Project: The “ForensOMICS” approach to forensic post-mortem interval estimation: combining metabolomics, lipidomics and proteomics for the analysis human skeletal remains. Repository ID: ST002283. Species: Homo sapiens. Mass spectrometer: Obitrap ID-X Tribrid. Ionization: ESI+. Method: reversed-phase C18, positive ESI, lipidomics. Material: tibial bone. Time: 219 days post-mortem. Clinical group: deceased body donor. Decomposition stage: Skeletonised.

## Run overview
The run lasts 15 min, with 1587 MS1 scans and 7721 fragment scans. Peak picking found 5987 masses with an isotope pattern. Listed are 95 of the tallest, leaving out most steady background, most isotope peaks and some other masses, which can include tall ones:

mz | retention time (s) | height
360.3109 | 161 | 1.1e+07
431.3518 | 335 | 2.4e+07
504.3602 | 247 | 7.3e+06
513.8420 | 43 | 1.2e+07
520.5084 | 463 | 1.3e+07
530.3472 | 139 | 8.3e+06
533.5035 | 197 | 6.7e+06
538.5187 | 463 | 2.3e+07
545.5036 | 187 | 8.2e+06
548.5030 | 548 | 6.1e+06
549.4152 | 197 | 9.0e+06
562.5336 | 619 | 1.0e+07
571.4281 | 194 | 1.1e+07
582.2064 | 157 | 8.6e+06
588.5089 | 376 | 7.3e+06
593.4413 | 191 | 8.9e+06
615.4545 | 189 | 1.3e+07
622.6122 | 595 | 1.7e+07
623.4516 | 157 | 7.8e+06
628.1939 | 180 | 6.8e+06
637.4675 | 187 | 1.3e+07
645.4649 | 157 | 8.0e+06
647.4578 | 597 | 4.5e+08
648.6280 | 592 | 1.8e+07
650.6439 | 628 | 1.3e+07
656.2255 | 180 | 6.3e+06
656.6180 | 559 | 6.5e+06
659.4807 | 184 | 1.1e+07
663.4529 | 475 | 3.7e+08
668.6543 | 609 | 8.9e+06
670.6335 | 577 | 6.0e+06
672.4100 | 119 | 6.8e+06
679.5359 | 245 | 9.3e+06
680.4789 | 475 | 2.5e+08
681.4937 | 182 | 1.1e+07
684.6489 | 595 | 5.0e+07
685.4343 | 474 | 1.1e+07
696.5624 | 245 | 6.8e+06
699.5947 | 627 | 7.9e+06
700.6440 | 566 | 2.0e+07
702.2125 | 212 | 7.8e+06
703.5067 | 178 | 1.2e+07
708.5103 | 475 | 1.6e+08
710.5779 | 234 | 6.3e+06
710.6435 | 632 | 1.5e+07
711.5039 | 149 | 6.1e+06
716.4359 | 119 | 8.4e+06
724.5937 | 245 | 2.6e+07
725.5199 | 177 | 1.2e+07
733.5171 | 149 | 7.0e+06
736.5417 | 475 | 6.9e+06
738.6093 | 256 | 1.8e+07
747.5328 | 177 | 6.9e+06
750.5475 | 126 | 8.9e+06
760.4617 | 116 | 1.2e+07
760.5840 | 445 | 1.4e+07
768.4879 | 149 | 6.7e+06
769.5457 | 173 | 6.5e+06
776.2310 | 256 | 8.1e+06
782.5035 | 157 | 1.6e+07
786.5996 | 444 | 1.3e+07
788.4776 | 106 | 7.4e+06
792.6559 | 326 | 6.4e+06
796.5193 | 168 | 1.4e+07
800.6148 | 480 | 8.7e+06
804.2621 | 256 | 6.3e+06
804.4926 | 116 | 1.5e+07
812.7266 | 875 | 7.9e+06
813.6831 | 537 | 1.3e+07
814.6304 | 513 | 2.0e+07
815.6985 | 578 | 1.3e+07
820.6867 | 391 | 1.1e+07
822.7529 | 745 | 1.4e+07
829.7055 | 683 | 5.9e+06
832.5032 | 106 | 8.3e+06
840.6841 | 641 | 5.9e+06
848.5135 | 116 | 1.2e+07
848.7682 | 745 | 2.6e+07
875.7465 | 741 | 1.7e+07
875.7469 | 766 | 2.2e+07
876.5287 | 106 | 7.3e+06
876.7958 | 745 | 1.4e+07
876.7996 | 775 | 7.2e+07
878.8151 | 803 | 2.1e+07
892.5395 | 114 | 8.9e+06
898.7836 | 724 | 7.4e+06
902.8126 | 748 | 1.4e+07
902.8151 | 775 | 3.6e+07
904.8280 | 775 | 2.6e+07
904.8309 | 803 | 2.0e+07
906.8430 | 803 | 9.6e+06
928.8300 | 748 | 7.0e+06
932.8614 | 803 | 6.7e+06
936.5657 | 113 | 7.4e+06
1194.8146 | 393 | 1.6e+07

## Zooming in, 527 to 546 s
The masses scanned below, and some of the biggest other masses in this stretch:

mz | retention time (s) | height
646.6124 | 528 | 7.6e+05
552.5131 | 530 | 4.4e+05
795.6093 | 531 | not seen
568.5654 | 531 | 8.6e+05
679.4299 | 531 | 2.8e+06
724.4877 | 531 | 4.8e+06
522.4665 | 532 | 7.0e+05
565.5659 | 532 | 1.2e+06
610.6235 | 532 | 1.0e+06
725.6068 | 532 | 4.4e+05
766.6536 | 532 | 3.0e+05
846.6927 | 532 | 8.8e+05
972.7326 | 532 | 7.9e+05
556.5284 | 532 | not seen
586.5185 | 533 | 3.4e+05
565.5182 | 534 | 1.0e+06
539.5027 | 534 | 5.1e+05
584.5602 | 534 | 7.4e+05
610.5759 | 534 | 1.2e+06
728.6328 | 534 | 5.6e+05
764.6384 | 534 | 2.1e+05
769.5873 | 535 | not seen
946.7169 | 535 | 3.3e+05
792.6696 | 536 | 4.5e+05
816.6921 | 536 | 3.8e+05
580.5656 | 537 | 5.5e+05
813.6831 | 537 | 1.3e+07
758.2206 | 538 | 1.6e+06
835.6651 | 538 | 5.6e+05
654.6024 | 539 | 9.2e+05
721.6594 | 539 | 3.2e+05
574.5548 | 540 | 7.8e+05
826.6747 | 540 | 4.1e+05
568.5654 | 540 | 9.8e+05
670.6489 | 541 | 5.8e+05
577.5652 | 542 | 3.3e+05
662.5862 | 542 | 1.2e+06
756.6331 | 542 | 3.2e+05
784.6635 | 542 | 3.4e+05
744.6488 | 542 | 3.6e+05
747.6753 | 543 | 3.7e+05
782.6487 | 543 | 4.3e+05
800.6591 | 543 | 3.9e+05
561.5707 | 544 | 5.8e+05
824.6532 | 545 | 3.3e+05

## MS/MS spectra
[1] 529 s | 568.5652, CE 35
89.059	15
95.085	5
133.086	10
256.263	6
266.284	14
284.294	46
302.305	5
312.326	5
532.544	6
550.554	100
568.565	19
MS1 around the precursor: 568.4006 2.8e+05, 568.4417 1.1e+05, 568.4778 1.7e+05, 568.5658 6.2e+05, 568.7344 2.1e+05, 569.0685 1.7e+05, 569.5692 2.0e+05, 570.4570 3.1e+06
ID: [M+H]+ of C36H73NO3. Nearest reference: Cer 36:0;O2; the fit is partial.
Peak formulas, by exact mass:
  95.085 = C7H11+
  256.263 = C16H34NO+
  266.284 = C18H36N+
  284.294 = C18H38NO+
  302.305 = C18H40NO2+
  312.326 = C20H42NO+
  532.544 = C36H70NO+ (2 H2O lost)
  550.554 = C36H72NO2+ (H2O lost)
  568.565 = C36H74NO3+ (precursor)

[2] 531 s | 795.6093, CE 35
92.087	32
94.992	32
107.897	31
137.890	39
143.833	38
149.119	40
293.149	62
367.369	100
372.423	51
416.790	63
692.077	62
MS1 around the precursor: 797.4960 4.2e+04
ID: Tentative composition C48H84NaO7+. This scan alone may not settle the call.

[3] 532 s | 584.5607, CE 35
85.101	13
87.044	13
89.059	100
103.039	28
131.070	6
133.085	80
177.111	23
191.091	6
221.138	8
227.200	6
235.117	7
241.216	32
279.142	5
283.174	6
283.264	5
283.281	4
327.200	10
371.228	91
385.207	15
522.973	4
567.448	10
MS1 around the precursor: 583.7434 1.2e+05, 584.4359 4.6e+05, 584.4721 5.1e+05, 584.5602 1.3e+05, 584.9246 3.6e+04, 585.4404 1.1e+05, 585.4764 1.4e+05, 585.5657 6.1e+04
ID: Tentative composition C36H74NO4+. This scan alone may not settle the call. The spectrum may be mixed.
Peak formulas, by exact mass:
  85.101 = C6H13+
  87.044 = C4H7O2+
  103.039 = C4H7O3+
  131.070 = C6H11O3+
  227.200 = C14H27O2+
  241.216 = C15H29O2+

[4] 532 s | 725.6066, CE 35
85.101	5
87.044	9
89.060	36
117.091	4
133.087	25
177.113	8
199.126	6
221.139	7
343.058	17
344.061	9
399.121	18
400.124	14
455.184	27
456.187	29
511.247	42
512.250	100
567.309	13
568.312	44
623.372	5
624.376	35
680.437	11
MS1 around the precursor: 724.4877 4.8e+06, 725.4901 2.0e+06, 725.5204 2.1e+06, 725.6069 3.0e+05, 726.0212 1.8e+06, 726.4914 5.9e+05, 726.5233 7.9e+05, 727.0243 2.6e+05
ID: Small ions: 89.060 C4H9O2+, 87.044 C4H7O2+. Commonly read as 89.060 (polyethylene glycol unit), though other structures fit. No formula scored well. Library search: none. The spectrum may be mixed.

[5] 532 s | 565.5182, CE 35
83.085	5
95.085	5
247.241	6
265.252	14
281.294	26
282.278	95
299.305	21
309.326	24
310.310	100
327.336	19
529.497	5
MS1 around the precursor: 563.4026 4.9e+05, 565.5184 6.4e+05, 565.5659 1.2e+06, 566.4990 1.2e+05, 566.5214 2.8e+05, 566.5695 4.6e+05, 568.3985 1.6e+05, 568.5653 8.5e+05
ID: The ion is C36H69O4+. This scan alone may not settle the call. Some main peaks are unassigned, so the spectrum may be mixed. The spectrum may be mixed.

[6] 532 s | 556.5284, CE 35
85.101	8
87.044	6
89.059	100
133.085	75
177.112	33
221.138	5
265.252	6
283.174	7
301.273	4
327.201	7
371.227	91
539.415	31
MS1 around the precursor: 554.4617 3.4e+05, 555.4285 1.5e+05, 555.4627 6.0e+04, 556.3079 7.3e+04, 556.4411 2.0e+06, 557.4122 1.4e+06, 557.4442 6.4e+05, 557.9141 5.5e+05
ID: Tentative composition C34H70NO4+.
Peak formulas, by exact mass:
  85.101 = C6H13+
  87.044 = C4H7O2+
  265.252 = C18H33O+
  301.273 = C18H37O3+

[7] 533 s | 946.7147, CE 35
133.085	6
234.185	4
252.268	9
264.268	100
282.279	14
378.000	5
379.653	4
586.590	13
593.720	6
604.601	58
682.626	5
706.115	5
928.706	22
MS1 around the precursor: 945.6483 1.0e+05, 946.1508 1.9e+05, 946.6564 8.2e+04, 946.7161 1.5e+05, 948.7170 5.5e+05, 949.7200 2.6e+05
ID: Ion C52H100NO13+, likely [M+H]+ of C52H99NO13; structure open.
Peak formulas, by exact mass:
  234.185 = C15H24NO+
  252.268 = C17H34N+
  264.268 = C18H34N+
  282.279 = C18H36NO+
  586.590 = C40H76NO+
  604.601 = C40H78NO2+
  928.706 = C52H98NO12+ (H2O lost)

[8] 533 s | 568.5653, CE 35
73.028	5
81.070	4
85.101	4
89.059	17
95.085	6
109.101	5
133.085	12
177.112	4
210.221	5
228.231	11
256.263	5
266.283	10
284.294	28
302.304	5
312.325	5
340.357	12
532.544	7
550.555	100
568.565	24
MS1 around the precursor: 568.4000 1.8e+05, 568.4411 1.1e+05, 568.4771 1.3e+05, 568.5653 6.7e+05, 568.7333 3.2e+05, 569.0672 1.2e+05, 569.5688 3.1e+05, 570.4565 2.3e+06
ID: C36H73NO3, [M+H]+: Cer 36:0;O2 or an isomer (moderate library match).
Peak formulas, by exact mass:
  95.085 = C7H11+
  109.101 = C8H13+
  256.263 = C16H34NO+
  266.283 = C18H36N+
  284.294 = C18H38NO+
  302.304 = C18H40NO2+
  312.325 = C20H42NO+
  532.544 = C36H70NO+ (2 H2O lost)
  550.555 = C36H72NO2+ (H2O lost)
  568.565 = C36H74NO3+ (precursor)

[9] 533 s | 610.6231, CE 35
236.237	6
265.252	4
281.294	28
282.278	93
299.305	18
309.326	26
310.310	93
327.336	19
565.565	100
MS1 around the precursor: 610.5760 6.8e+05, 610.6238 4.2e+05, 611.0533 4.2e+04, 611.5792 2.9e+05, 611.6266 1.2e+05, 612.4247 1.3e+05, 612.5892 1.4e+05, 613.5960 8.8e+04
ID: Losses from the precursor: C2H7N to 565.565. Ranked ion formulas (unconfirmed): C38H80N3O2+ 0.64. Under C38H80N3O2+: fragments: 565.565 C36H73N2O2+, 327.336 C20H43N2O+, 310.310 C20H40NO+, 309.326 C20H41N2+, 299.305 C18H39N2O+, 282.278 C18H36NO+, 281.294 C18H37N2+, 265.252 C18H33O+, 236.237 C16H30N+. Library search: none. The spectrum may be mixed.

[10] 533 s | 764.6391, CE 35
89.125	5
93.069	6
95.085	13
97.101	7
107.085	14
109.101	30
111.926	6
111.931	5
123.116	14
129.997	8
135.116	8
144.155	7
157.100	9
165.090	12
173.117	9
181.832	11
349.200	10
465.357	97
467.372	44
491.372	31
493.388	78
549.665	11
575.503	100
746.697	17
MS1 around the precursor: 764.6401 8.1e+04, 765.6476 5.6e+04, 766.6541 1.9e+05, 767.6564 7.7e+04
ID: Ion C46H86NO7+, likely [M+NH4]+ of C46H82O7; structure open. Class: Glycerolipids.
Peak formulas, by exact mass:
  93.069 = C7H9+
  95.085 = C7H11+
  97.101 = C7H13+
  107.085 = C8H11+
  109.101 = C8H13+
  123.116 = C9H15+
  135.116 = C10H15+
  157.100 = C12H13+
  165.090 = C10H13O2+
  173.117 = C9H17O3+
  349.200 = C20H29O5+
  465.357 = C28H49O5+
  467.372 = C28H51O5+
  491.372 = C30H51O5+
  493.388 = C30H53O5+
  575.503 = C37H67O4+

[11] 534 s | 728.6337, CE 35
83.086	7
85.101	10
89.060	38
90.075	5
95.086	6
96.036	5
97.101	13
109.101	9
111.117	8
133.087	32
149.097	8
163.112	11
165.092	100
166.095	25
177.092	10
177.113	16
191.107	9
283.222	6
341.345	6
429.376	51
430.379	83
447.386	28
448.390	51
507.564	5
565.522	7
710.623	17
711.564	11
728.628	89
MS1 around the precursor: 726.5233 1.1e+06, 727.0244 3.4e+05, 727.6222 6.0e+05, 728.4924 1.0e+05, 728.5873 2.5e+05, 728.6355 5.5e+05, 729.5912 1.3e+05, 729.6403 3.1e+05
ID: Losses from the precursor: H2O to 710.623. Small ions: 163.112 C11H15O+, 109.101 C8H13+, 97.101 C7H13+, 95.086 C7H11+, 89.060 C4H9O2+, 85.101 C6H13+, 83.086 C6H11+. Commonly read as 89.060 (polyethylene glycol unit), though other structures fit. No formula scored well. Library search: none.

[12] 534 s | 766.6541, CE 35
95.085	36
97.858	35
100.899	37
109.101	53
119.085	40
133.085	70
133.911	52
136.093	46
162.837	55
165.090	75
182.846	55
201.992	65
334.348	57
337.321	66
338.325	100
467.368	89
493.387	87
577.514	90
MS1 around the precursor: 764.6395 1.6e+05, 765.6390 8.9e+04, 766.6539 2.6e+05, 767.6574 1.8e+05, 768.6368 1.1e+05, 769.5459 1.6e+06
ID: Tentative composition C46H88NO7+. This spectrum alone may not be enough to confirm it.

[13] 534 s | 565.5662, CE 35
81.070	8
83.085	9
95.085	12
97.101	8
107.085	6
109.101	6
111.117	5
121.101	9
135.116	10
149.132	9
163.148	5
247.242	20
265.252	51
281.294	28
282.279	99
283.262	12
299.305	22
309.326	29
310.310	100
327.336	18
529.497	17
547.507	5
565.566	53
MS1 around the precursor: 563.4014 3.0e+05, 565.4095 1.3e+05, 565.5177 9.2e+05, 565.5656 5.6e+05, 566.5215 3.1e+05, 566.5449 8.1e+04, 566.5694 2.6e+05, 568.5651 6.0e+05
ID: Ion C36H73N2O2+, likely [M+H]+ of C36H72N2O2; structure open.
Peak formulas, by exact mass:
  81.070 = C6H9+
  83.085 = C6H11+
  95.085 = C7H11+
  97.101 = C7H13+
  107.085 = C8H11+
  109.101 = C8H13+
  111.117 = C8H15+
  121.101 = C9H13+
  135.116 = C10H15+
  149.132 = C11H17+
  163.148 = C12H19+
  247.242 = C18H31+
  265.252 = C18H33O+
  281.294 = C18H37N2+
  282.279 = C18H36NO+
  283.262 = C18H35O2+
  299.305 = C18H39N2O+
  309.326 = C20H41N2+
  310.310 = C20H40NO+
  327.336 = C20H43N2O+
  565.566 = C36H73N2O2+ (precursor)
Chance of each structure for C36H72N2O2 [M+H]+:
  N-[2-(hexadecanoylamino)ethyl]octadecanamide, CCCCCCCCCCCCCCCCCC(=O)NCCNC(=O)CCCCCCCCCCCCCCC: 46%
  none of these: 54%

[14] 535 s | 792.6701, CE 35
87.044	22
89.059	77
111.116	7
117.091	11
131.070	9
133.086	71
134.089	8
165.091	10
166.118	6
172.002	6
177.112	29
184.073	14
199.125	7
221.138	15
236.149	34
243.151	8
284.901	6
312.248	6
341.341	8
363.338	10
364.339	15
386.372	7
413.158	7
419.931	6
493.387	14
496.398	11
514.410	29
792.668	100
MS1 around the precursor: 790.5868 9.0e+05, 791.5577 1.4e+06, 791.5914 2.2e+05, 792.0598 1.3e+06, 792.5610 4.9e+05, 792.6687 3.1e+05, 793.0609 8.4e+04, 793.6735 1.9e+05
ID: Tentative composition C48H90NO7+. Another ion of the same compound would help confirm this. The spectrum may be mixed.
Peak formulas, by exact mass:
  87.044 = C4H7O2+
  111.116 = C8H15+
  117.091 = C6H13O2+
  131.070 = C6H11O3+
  165.091 = C10H13O2+
  236.149 = C10H22NO5+
  341.341 = C22H45O2+
  493.387 = C30H53O5+
  496.398 = C29H54NO5+
  514.410 = C29H56NO6+
  792.668 = C48H90NO7+ (precursor)

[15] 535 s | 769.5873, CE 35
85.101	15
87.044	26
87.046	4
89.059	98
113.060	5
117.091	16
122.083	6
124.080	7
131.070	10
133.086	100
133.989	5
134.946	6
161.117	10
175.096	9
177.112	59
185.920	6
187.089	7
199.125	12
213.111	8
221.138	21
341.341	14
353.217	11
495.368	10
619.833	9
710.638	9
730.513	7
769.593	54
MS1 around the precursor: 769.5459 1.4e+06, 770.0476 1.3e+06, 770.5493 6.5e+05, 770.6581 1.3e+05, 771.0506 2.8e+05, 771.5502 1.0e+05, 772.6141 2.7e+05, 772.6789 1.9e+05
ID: Small ions: 161.117 C8H17O3+, 131.070 C6H11O3+, 117.091 C6H13O2+, 89.059 C4H9O2+, 87.044 C4H7O2+, 85.101 C6H13+. Commonly read as 89.059 (polyethylene glycol unit), though other structures fit. No formula scored well. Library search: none.

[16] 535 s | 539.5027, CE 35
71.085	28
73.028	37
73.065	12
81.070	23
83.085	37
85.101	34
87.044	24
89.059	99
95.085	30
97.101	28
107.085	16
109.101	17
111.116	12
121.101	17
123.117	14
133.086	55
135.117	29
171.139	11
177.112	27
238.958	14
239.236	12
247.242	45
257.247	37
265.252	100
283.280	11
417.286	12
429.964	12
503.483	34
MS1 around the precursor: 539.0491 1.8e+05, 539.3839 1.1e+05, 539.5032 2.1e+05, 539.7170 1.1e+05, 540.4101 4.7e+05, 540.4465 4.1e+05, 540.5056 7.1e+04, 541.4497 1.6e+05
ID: The ion is C34H67O4+.
Peak formulas, by exact mass:
  71.085 = C5H11+
  73.028 = C3H5O2+
  73.065 = C4H9O+
  81.070 = C6H9+
  83.085 = C6H11+
  85.101 = C6H13+
  87.044 = C4H7O2+
  95.085 = C7H11+
  97.101 = C7H13+
  107.085 = C8H11+
  109.101 = C8H13+
  111.116 = C8H15+
  121.101 = C9H13+
  123.117 = C9H15+
  135.117 = C10H15+
  239.236 = C16H31O+
  247.242 = C18H31+
  257.247 = C16H33O2+
  265.252 = C18H33O+

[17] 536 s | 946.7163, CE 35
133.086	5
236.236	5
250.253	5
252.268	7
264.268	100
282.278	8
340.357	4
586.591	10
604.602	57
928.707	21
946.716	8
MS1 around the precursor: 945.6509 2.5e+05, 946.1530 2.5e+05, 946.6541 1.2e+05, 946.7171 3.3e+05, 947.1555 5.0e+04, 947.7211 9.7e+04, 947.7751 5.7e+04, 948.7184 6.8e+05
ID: Ion C52H100NO13+, likely [M+H]+ of C52H99NO13; structure open.
Peak formulas, by exact mass:
  236.236 = C16H30N+
  252.268 = C17H34N+
  264.268 = C18H34N+
  282.278 = C18H36NO+
  340.357 = C22H46NO+
  586.591 = C40H76NO+
  604.602 = C40H78NO2+
  928.707 = C52H98NO12+ (H2O lost)
  946.716 = C52H100NO13+ (precursor)

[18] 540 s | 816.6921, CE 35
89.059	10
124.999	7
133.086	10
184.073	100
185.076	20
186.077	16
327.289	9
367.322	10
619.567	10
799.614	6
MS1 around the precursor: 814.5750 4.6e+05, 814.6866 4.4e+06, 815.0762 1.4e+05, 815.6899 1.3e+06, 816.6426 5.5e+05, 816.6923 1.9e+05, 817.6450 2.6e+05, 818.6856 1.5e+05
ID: A weak lead: SM 41:2;O2, C46H91N2O6P, [M+NH4]+. Another ion of the same compound would help confirm this. The spectrum may be mixed.
Peak formulas, by exact mass:
  124.999 = C2H6O4P+
  184.073 = C5H15NO4P+
  327.289 = C20H39O3+

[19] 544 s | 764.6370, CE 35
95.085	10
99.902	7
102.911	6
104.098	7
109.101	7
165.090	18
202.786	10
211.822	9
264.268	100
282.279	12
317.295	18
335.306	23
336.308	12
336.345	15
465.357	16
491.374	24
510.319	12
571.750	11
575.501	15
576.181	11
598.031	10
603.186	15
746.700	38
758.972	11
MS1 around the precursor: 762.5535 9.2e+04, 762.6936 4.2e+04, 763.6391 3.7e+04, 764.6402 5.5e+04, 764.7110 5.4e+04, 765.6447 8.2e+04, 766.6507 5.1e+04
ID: Small ions: 109.101 C8H13+, 95.085 C7H11+. No formula scored well. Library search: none.

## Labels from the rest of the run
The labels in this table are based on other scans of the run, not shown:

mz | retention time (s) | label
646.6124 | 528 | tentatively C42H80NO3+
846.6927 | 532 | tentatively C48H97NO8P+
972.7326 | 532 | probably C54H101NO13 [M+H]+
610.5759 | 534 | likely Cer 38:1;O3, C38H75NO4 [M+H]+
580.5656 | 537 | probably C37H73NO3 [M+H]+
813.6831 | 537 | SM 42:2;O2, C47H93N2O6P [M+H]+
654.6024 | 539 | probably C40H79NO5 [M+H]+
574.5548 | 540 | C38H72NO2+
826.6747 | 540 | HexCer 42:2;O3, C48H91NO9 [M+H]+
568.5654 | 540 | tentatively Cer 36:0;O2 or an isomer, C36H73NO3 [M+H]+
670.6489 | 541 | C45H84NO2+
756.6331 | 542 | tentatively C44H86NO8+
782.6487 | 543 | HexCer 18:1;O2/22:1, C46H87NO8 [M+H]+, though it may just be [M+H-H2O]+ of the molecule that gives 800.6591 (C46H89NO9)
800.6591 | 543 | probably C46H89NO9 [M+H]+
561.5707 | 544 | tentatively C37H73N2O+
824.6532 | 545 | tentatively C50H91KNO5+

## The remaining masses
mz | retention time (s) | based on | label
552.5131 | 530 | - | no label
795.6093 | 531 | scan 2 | tentatively C48H84NaO7+ (not in the survey scan, so doubtful)
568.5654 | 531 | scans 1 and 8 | tentatively Cer 36:0;O2 or an isomer, C36H73NO3 [M+H]+
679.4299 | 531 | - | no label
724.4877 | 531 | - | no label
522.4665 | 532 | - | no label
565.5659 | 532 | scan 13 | probably C36H72N2O2 [M+H]+
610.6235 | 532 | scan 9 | no label
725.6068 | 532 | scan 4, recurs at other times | no label (perhaps background, or a peak's tail)
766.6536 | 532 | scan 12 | tentatively C46H88NO7+
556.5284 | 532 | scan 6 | tentatively C34H70NO4+ (not in the survey scan, so doubtful)
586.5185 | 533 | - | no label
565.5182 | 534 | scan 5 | probably C36H69O4+ (the spectrum may be mixed)
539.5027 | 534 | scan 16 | C34H67O4+
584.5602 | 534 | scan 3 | tentatively C36H74NO4+ (the spectrum may be mixed)
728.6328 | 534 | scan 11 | no label
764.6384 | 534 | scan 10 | probably C46H82O7 [M+NH4]+
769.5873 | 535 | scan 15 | no label
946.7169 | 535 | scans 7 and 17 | probably C52H99NO13 [M+H]+
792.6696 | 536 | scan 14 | tentatively C48H90NO7+ (the spectrum may be mixed)
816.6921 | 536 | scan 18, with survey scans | probably an isotope peak of 813.6831, and not the ion that its scan alone suggests
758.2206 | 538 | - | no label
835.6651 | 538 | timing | probably [M+Na]+ of the molecule that gives 813.6831 (SM 42:2;O2)
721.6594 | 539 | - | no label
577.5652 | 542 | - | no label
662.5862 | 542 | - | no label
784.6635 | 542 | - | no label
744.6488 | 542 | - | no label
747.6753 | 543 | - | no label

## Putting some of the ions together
- At 537 s, 2 masses probably come from one molecule, SM 42:2;O2 (C47H93N2O6P): 813.6831 [M+H]+ and 835.6651 [M+Na]+.